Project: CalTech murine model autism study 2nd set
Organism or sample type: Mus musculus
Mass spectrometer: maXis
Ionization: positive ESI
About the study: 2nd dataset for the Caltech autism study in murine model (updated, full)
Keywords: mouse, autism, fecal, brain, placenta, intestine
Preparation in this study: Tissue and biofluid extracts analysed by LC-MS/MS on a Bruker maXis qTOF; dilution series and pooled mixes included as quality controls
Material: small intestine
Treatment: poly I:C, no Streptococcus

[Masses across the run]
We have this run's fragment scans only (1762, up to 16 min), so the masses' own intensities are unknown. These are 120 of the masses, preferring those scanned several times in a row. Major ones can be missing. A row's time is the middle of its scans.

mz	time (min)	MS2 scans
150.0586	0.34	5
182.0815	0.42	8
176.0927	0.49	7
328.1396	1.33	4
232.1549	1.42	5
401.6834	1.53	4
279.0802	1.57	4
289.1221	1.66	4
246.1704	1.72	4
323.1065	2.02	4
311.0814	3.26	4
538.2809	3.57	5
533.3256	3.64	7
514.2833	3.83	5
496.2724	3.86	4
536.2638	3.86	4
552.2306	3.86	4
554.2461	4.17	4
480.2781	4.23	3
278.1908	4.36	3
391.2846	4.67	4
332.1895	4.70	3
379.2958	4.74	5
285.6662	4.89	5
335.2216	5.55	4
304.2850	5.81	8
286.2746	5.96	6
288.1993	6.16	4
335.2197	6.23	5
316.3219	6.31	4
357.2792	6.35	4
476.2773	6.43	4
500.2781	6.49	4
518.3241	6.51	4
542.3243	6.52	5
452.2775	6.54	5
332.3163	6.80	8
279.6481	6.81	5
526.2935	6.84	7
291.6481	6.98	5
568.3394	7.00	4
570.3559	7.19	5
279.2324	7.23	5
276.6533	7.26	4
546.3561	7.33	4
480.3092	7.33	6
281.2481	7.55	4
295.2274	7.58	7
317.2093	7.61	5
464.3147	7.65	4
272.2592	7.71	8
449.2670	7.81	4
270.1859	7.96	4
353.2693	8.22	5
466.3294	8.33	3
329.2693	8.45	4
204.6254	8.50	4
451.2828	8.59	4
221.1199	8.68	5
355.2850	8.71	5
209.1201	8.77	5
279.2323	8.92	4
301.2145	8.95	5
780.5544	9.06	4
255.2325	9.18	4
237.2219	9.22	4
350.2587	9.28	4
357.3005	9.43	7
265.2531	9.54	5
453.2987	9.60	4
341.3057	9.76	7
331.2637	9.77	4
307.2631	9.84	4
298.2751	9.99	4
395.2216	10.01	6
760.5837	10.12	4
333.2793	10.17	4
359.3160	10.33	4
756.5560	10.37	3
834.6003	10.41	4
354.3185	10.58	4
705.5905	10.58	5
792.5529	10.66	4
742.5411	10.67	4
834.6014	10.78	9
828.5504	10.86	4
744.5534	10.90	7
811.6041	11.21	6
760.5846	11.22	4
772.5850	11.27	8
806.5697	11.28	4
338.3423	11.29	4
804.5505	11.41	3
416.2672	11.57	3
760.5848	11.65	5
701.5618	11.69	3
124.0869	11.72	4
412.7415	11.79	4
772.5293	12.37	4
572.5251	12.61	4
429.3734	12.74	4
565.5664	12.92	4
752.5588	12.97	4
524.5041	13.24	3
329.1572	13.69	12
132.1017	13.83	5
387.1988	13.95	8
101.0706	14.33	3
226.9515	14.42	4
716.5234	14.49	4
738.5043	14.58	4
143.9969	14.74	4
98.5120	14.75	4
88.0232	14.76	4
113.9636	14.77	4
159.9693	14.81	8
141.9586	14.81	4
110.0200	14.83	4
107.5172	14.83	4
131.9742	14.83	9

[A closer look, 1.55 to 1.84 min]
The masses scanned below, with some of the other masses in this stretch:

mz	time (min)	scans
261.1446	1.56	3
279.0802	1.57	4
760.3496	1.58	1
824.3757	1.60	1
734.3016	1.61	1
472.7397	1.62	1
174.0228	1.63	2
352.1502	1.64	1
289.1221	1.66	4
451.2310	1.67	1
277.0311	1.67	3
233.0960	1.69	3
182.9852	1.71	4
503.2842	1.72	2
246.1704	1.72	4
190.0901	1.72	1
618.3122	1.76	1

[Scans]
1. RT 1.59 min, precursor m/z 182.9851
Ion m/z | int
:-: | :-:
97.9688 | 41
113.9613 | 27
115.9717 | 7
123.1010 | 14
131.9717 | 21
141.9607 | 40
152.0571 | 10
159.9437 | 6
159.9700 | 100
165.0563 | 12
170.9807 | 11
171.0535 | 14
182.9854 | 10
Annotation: Likely inorganic or metal-containing ion.

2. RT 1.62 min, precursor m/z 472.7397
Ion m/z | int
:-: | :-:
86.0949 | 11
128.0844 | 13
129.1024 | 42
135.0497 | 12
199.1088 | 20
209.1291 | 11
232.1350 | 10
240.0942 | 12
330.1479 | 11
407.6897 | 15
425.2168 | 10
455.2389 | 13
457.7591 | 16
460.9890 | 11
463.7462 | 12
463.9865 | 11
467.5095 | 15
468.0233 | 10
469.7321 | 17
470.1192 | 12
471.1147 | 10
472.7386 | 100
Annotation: Low-mass fragments fit 129.1024 C6H13N2O+. Formula: undetermined. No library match.

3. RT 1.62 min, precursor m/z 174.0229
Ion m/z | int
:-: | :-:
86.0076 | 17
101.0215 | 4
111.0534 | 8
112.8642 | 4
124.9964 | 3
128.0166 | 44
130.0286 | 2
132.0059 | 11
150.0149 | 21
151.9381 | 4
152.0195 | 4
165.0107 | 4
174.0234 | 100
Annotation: Tentative composition C6H8NO3S+. This scan alone may not settle the call.

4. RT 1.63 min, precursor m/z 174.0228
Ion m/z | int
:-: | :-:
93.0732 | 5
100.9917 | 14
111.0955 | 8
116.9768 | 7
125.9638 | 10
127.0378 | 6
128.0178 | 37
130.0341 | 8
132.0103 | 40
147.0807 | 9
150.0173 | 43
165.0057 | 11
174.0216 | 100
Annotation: Tentative composition C6H8NO3S+. This scan alone may not settle the call.

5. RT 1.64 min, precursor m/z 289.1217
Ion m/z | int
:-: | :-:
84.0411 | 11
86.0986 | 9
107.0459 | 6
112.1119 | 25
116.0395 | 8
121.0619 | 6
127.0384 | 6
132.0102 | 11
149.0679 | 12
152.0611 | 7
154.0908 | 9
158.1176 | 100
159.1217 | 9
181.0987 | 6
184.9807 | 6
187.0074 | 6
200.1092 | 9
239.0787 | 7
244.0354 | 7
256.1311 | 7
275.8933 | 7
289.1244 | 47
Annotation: Low-mass fragments fit 158.1176 C8H16NO2+, 112.1119 C7H14N+. Formula: undetermined. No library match.

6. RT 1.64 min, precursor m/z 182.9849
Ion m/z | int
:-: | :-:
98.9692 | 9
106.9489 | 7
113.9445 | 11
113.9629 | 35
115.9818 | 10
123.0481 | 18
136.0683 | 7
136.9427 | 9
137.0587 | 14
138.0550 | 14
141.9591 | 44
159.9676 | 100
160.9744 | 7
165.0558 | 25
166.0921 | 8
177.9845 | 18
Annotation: Likely inorganic or metal-containing ion. This scan alone may not settle the call.

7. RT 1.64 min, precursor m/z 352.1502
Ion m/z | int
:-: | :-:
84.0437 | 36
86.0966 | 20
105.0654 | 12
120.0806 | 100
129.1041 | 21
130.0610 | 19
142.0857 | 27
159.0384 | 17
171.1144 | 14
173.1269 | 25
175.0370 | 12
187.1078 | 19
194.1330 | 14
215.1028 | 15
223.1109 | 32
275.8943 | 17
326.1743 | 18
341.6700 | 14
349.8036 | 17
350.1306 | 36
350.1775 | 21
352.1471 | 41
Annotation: Tentative composition C16H22N3O6+.
Possible structures for C16H21N3O6 [M+H]+ (probability):
Glu-Gly-Phe, NC(CCC(=O)O)C(=O)NCC(=O)NC(Cc1ccccc1)C(=O)O, p=0.15
Glu-Phe-Gly, NC(CCC(=O)O)C(=O)NC(Cc1ccccc1)C(=O)NCC(=O)O, p=0.08
Phe-Gly-Glu, NC(Cc1ccccc1)C(=O)NCC(=O)NC(CCC(=O)O)C(=O)O, p=0.04
Phe-Glu-Gly, NC(Cc1ccccc1)C(=O)NC(CCC(=O)O)C(=O)NCC(=O)O, p=0.04
not listed, p=0.69
Peak assignments:
84.0437 = C4H6NO+
86.0966 = C5H12N+
105.0654 = C3H9N2O2+
120.0806 = C8H10N+
130.0610 = C4H8N3O2+
142.0857 = C7H12NO2+
175.0370 = C8H5N3O2+•
187.1078 = C8H15N2O3+
215.1028 = C9H15N2O4+
223.1109 = C14H13N3+•
352.1471 = C16H22N3O6+ (precursor)

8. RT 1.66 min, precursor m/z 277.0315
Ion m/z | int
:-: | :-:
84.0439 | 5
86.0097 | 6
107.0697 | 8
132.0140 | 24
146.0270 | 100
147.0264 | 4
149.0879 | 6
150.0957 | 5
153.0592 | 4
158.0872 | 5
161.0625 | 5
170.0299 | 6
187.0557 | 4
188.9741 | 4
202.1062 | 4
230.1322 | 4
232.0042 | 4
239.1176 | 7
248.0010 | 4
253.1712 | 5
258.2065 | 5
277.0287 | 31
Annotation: Tentative composition C9H13N2O4S2+.
Possible structures for C9H12N2O4S2 [M+H]+ (probability):
CSCC(=O)NC1C(=O)N2C(C(=O)O)SCC12, p=0.23
O=C(O)C1CSC(N2CCC(=S)C2C(=O)O)N1, p=0.06
not listed, p=0.71
Peak assignments:
84.0439 = C4H6NO+
146.0270 = C5H8NO2S+
147.0264 = C9H7S+
161.0625 = C7H13O2S+
277.0287 = C9H13N2O4S2+ (precursor)

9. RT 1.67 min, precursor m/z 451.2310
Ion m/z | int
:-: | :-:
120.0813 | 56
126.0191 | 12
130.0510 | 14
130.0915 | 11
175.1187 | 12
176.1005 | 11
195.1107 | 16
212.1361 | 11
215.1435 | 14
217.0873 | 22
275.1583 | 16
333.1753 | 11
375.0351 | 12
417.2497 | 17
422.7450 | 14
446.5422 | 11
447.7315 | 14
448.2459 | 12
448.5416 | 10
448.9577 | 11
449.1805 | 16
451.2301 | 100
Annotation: Low-mass fragments fit 126.0191 C5H4NO3+, 120.0813 C8H10N+. Formula: undetermined. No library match.

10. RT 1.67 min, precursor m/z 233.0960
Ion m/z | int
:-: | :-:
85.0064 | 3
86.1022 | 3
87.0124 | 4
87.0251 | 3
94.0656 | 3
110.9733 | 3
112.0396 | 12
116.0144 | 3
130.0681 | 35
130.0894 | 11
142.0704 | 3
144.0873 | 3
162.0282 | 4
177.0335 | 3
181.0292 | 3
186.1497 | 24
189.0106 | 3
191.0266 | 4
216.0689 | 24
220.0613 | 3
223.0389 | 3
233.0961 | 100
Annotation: Composition C9H17N2O3S+; not identified further.
Peak assignments:
94.0656 = C6H8N+
112.0396 = C5H6NO2+
130.0681 = C6H12NS+
177.0335 = C5H9N2O3S+ (loss of C4H8)
216.0689 = C9H14NO3S+ (loss of NH3)
233.0961 = C9H17N2O3S+ (precursor)

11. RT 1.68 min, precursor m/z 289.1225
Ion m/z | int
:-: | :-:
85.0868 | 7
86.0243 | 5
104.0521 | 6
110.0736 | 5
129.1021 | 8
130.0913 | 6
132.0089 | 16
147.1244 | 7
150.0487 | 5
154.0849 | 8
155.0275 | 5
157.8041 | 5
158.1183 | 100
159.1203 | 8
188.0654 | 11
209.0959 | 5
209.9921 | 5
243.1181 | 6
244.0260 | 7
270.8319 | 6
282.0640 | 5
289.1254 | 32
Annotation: Low-mass fragments fit 129.1021 C6H13N2O+, 86.0243 C3H4NO2+. Formula: undetermined. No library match.

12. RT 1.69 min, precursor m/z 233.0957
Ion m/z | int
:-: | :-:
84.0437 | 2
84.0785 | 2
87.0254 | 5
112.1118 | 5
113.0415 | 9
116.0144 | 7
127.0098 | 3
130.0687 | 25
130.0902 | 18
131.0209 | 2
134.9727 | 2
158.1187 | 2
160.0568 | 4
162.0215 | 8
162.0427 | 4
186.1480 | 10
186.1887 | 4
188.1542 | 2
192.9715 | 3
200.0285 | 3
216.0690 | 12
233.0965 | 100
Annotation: Ion C9H17N2O3S+, likely [M+H]+ of C9H16N2O3S; structure open.
Peak assignments:
84.0437 = C4H6NO+
87.0254 = C4H7S+
112.1118 = C7H14N+
113.0415 = C6H9S+
130.0687 = C6H12NS+
162.0215 = C5H8NO3S+ (loss of C4H9N)
216.0690 = C9H14NO3S+ (loss of NH3)
233.0965 = C9H17N2O3S+ (precursor)

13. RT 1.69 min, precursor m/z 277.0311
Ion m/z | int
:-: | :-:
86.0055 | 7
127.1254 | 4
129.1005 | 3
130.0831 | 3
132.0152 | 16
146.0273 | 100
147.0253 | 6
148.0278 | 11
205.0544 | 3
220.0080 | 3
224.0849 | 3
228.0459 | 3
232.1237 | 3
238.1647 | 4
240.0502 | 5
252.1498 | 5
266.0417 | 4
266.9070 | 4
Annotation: Tentative composition C9H13N2O4S2+.
Possible structures for C9H12N2O4S2 [M+H]+ (probability):
CSCC(=O)NC1C(=O)N2C(C(=O)O)SCC12, p=0.19
O=C(O)C1CSC(N2CCC(=S)C2C(=O)O)N1, p=0.10
not listed, p=0.71
Peak assignments:
86.0055 = C3H4NS+
146.0273 = C5H8NO2S+

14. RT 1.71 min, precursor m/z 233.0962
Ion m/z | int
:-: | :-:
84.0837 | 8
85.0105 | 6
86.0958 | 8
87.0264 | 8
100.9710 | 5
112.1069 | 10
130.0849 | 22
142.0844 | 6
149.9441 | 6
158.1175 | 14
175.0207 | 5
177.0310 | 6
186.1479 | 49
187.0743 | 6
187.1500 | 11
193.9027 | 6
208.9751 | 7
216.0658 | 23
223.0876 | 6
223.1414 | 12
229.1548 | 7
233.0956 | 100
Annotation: Composition C9H17N2O3S+; not identified further. This scan alone may not settle the call.

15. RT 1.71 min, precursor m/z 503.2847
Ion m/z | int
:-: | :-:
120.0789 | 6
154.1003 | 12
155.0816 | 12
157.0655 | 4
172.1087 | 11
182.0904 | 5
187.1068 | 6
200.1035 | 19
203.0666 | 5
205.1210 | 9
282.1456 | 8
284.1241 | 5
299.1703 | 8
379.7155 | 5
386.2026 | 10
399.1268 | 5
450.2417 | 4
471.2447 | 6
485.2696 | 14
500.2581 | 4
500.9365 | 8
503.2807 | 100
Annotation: Low-mass fragments fit 155.0816 C7H11N2O2+. Formula: undetermined. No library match.

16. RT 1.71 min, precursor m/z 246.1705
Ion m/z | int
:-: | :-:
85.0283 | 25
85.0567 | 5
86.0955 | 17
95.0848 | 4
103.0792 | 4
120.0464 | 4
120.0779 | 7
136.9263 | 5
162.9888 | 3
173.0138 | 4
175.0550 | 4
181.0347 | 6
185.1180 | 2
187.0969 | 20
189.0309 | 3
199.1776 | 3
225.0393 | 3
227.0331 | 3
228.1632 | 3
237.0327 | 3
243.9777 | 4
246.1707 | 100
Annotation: Composition C12H24NO4+; not identified further.
Peak assignments:
85.0283 = C4H5O2+
86.0955 = C5H12N+
95.0848 = C7H11+
185.1180 = C10H17O3+ (loss of C2H7NO)
187.0969 = C9H15O4+ (loss of C3H9N)
246.1707 = C12H24NO4+ (precursor)

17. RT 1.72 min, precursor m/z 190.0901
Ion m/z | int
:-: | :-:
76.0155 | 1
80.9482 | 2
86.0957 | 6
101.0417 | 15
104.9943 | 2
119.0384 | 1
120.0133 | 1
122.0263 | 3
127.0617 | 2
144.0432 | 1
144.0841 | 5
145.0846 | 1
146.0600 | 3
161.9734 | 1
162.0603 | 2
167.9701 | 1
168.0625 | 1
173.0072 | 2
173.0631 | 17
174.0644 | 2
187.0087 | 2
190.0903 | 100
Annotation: Tentatively 2-(2-methylpropyl)-1,3-thiazolidine-4-carboxylic acid, CC(C)CC1NC(C(=O)O)CS1 (C8H15NO2S, [M+H]+). Class: Carboxylic acids and derivatives. This scan alone may not settle the call.
Possible structures for C8H15NO2S [M+H]+ (probability):
2-(2-methylpropyl)-1,3-thiazolidine-4-carboxylic acid, CC(C)CC1NC(C(=O)O)CS1, p=0.62
2-butan-2-yl-1,3-thiazolidine-4-carboxylic acid, CCC(C)C1NC(C(=O)O)CS1, p=0.04
not listed, p=0.34
Peak assignments:
86.0957 = C5H12N+
101.0417 = C5H9S+ (loss of C3H7NO2)
122.0263 = C3H8NO2S+ (loss of C5H8)
144.0841 = C7H14NS+ (loss of CH2O2)
173.0631 = C8H13O2S+ (loss of NH3)
190.0903 = C8H16NO2S+ (precursor)

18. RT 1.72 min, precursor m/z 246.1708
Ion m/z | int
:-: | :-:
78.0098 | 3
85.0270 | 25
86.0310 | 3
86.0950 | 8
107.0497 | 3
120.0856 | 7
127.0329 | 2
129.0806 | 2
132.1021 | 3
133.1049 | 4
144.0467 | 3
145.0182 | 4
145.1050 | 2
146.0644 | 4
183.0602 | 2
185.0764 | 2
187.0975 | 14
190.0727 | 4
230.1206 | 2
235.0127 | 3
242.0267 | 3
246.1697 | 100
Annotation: Tentative composition C12H24NO4+.

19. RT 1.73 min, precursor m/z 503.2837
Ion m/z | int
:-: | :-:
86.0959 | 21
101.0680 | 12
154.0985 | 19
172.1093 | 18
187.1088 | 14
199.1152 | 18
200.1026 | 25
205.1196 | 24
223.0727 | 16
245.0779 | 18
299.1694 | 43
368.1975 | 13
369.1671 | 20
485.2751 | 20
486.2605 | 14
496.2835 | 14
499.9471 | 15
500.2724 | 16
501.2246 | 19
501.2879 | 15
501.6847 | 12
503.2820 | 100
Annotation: Low-mass fragments fit 86.0959 C5H12N+. Formula candidates: C24H40N4NaO6+, score 0.18. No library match.

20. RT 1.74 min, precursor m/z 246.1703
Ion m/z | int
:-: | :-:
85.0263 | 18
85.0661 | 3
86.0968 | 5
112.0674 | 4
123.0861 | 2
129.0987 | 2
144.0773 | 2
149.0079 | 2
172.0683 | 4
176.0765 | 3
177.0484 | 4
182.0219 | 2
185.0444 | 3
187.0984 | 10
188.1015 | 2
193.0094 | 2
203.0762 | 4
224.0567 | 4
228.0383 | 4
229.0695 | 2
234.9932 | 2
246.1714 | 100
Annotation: Tentative composition C12H24NO4+.

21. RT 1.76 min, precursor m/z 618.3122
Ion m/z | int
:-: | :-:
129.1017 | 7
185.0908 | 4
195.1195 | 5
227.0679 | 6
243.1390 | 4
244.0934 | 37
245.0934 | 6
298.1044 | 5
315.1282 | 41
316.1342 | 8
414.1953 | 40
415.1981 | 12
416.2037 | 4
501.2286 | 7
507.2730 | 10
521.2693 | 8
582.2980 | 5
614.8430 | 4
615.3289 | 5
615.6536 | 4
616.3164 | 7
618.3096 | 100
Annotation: Formula: undetermined. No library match.

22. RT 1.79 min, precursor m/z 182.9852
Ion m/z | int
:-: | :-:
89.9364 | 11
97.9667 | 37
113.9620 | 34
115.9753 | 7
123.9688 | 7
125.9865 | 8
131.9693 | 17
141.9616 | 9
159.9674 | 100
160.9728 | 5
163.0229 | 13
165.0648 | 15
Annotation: Likely inorganic or metal-containing ion.

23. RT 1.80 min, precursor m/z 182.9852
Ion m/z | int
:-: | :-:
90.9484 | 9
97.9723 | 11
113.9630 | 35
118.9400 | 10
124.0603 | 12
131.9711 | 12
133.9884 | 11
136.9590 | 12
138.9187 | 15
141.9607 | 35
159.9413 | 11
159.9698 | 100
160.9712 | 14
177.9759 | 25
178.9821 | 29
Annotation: Likely inorganic or metal-containing ion.

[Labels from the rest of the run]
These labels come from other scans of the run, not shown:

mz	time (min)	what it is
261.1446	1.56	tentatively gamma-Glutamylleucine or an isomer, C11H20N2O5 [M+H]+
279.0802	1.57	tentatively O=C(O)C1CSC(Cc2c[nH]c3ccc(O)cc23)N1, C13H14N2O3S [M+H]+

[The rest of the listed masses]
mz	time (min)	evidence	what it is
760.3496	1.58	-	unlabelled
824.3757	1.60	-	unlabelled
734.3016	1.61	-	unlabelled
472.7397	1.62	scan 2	unlabelled
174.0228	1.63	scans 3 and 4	tentatively C6H8NO3S+
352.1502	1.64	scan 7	tentatively C16H22N3O6+
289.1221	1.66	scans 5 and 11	unlabelled
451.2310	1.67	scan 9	unlabelled
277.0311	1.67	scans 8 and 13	tentatively C9H13N2O4S2+
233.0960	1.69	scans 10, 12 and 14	probably C9H16N2O3S [M+H]+
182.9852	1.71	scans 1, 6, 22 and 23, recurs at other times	probably an inorganic or metal-containing ion (perhaps background, or a peak's tail)
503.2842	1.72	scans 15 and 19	unlabelled
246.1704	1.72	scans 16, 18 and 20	C12H24NO4+
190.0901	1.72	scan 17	tentatively 2-(2-methylpropyl)-1,3-thiazolidine-4-carboxylic acid, C8H15NO2S [M+H]+
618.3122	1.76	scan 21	unlabelled